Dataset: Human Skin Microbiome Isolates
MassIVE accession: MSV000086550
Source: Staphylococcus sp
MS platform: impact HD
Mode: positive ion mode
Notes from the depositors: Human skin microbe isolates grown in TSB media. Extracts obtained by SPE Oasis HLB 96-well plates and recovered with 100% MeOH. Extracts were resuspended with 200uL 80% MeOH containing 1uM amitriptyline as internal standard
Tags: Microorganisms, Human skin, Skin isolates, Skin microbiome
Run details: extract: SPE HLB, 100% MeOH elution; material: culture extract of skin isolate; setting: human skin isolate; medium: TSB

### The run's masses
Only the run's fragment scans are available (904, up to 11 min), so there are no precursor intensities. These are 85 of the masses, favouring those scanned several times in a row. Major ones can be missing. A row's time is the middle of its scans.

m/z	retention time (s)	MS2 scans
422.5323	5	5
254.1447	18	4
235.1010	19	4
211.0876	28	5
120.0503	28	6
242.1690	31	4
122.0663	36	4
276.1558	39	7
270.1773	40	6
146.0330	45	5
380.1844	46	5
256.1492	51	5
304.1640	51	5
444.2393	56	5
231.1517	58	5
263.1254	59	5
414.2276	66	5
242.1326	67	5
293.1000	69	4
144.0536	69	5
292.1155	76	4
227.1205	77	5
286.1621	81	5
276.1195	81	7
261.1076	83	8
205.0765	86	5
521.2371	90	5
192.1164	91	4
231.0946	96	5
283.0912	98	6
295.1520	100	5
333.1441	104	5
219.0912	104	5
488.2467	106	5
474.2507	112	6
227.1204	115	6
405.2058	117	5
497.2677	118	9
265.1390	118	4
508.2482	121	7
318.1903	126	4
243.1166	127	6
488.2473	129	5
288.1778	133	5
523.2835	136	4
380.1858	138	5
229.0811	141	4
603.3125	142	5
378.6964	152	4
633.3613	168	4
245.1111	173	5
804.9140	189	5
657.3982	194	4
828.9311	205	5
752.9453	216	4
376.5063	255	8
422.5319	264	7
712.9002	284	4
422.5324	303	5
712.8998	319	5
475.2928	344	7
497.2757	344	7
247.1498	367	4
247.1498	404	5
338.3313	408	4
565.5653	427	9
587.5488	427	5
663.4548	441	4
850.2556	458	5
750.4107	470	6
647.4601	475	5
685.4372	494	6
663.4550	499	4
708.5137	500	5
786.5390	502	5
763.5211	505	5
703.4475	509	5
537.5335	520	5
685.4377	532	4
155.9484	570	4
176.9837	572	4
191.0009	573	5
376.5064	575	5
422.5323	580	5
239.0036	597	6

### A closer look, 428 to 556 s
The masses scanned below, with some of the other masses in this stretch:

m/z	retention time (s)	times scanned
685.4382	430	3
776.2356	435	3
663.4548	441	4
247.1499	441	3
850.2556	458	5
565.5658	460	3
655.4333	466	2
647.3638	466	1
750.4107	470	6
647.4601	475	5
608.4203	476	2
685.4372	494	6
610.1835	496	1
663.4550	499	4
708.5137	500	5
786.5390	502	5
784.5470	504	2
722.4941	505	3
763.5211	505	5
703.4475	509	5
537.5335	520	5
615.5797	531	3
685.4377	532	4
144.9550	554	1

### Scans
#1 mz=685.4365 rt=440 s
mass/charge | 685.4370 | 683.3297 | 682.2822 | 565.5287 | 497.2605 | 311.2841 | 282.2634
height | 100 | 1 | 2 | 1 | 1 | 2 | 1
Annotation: Ion formula probably C37H67O7P2+. A better scan would help confirm this.

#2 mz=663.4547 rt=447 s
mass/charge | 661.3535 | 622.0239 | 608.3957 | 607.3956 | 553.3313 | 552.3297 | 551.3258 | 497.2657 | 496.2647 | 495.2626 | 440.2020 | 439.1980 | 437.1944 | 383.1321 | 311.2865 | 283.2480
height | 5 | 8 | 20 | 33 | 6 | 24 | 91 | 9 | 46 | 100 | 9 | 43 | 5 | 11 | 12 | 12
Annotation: The ion is C42H64O4P+. A better scan would help confirm this.

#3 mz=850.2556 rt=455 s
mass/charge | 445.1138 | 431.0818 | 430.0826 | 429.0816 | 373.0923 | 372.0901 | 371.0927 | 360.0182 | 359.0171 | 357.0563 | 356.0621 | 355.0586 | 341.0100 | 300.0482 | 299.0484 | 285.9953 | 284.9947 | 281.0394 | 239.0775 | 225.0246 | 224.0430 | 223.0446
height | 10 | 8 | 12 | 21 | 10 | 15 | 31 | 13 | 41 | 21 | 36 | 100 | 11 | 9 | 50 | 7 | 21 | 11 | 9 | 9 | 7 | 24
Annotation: Ion formula probably C42H44NO18+. This ion alone may not settle the call. Confidence 0.78.
Peaks: 223.0446 C7H11O8+; 225.0246 C6H9O9+; 371.0927 C23H15O5+; 373.0923 C19H17O8+; 429.0816 C21H17O10+; 430.0826 C13H20NO15+; 431.0818 C17H19O13+; 445.1138 C22H21O10+

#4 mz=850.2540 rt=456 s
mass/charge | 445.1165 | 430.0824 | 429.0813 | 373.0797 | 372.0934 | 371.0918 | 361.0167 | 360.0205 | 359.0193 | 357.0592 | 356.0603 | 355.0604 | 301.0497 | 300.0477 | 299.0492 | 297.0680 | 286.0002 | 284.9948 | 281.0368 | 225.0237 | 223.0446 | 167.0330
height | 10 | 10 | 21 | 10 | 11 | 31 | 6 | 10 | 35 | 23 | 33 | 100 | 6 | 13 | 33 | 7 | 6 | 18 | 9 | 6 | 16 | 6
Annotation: Ion formula probably C42H44NO18+. This ion alone may not settle the call. Confidence 0.77.
Peaks: 167.0330 C8H7O4+; 223.0446 C7H11O8+; 225.0237 C6H9O9+; 300.0477 C12H12O9+•; 356.0603 C14H14NO10+; 371.0918 C23H15O5+; 373.0797 C18H15NO8+•; 429.0813 C21H17O10+

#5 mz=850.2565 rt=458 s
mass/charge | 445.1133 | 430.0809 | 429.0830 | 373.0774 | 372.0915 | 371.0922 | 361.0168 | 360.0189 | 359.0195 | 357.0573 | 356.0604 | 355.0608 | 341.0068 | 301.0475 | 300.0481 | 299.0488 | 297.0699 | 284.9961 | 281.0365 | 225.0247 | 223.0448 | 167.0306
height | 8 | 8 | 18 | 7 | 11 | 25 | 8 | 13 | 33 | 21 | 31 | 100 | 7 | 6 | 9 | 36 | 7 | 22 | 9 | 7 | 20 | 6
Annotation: Ion formula probably C42H44NO18+. This ion alone may not settle the call. Confidence 0.78.
Peaks: 223.0448 C7H11O8+; 225.0247 C6H9O9+; 284.9961 C6H7NO12+•; 356.0604 C14H14NO10+; 360.0189 C12H10NO12+; 371.0922 C23H15O5+; 372.0915 C15H18NO10+; 373.0774 C15H17O11+; 429.0830 C21H17O10+; 445.1133 C22H21O10+

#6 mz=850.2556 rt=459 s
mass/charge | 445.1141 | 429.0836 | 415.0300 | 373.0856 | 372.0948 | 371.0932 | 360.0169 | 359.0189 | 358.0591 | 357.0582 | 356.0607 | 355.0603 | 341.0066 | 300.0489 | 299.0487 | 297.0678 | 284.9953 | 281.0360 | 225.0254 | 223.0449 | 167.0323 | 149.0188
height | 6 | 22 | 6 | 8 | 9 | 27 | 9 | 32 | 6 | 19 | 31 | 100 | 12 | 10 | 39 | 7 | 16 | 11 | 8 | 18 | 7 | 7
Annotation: Ion formula probably C42H44NO18+. This ion alone may not settle the call. Confidence 0.78.
Peaks: 223.0449 C7H11O8+; 284.9953 C6H7NO12+•; 415.0300 C19H11O11+; 429.0836 C24H15NO7+•; 445.1141 C22H21O10+

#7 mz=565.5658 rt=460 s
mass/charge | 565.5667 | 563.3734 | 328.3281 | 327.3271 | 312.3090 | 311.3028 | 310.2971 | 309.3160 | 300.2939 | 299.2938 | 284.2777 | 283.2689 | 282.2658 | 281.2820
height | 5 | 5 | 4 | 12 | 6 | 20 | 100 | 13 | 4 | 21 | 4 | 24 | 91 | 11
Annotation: Ranked ion formulas (unconfirmed): C36H73N2O2+, score 0.22.

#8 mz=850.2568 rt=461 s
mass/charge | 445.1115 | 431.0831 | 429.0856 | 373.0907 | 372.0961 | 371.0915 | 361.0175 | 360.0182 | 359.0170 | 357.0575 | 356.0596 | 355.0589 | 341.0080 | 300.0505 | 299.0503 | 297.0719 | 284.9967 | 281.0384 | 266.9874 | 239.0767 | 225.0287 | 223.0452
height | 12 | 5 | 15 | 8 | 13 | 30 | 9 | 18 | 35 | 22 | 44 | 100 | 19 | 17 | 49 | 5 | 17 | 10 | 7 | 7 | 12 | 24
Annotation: Ion formula probably C42H44NO18+. This ion alone may not settle the call. Confidence 0.78.
Peaks: 223.0452 C7H11O8+; 239.0767 C8H15O8+; 284.9967 C6H7NO12+•; 300.0505 C15H10NO6+; 360.0182 C9H12O15+•; 371.0915 C23H15O5+; 373.0907 C19H17O8+; 429.0856 C24H15NO7+•; 431.0831 C17H19O13+; 445.1115 C22H21O10+

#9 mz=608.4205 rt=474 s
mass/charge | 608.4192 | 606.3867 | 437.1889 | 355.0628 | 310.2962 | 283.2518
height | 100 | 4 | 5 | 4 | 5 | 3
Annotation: Ion formula probably C31H64NO6P2+. A better scan would help confirm this.

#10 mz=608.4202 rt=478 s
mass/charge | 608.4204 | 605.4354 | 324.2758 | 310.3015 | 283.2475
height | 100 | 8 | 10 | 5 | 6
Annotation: Ion formula probably C31H64NO6P2+. A better scan would help confirm this.

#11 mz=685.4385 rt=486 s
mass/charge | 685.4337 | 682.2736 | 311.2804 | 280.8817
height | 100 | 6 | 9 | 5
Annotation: Ion formula probably C42H63NaO4P+. This ion alone may not settle the call.

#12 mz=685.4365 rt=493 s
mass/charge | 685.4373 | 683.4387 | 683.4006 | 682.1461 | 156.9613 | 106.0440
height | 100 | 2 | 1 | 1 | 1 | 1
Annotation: The ion is C42H63NaO4P+. This ion alone may not settle the call.

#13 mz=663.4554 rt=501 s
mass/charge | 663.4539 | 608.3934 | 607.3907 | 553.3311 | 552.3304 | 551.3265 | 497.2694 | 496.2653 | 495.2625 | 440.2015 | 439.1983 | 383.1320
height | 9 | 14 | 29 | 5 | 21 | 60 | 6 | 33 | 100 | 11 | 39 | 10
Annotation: The ion is C42H64O4P+. A better scan would help confirm this.

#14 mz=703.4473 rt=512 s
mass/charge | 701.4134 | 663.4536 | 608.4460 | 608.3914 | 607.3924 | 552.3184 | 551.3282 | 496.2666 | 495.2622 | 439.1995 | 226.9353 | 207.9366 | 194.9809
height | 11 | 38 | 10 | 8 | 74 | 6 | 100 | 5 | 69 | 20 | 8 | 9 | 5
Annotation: Ion formula probably C42H65NaO5P+. Confidence 0.87.
Peaks: 194.9809 C6H5NaO4P+; 439.1995 C24H33NaO4P+; 495.2622 C28H41NaO4P+; 551.3282 C34H48O4P+ loss of C8H17NaO; 607.3924 C38H56O4P+ loss of C4H9NaO

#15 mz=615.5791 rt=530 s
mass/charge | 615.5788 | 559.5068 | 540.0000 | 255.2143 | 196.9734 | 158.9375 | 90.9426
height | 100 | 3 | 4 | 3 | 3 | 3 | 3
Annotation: Ion formula probably C38H76N2NaO2+. A better scan would help confirm this.

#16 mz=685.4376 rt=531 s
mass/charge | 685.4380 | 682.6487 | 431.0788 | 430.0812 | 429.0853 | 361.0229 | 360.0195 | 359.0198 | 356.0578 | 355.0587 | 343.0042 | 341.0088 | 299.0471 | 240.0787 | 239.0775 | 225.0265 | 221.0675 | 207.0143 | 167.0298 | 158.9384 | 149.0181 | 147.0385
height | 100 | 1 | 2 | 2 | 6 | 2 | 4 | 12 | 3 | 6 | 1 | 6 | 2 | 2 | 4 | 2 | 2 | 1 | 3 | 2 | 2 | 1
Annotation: Ion formula probably C42H63NaO4P+. This ion alone may not settle the call.

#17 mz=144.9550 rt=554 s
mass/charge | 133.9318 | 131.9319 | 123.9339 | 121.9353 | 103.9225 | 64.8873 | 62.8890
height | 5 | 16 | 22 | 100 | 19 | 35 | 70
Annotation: Reads as inorganic or metal-containing ion. Confidence 0.80.

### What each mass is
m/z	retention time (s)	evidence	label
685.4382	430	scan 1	tentatively C37H67O7P2+
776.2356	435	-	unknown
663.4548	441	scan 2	probably C42H64O4P+
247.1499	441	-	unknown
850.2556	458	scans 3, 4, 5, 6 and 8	tentatively C42H44NO18+
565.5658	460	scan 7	unknown
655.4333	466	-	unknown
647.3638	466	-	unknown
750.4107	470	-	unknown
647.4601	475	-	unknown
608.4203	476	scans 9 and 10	tentatively C31H64NO6P2+
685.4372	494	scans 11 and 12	tentatively C42H63NaO4P+
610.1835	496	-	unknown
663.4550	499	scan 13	probably C42H64O4P+
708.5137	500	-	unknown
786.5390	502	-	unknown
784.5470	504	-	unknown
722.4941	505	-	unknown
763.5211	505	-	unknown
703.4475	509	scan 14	tentatively C42H65NaO5P+
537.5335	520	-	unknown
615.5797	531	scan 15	tentatively C38H76N2NaO2+
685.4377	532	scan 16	tentatively C42H63NaO4P+
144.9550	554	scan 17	probably an inorganic or metal-containing ion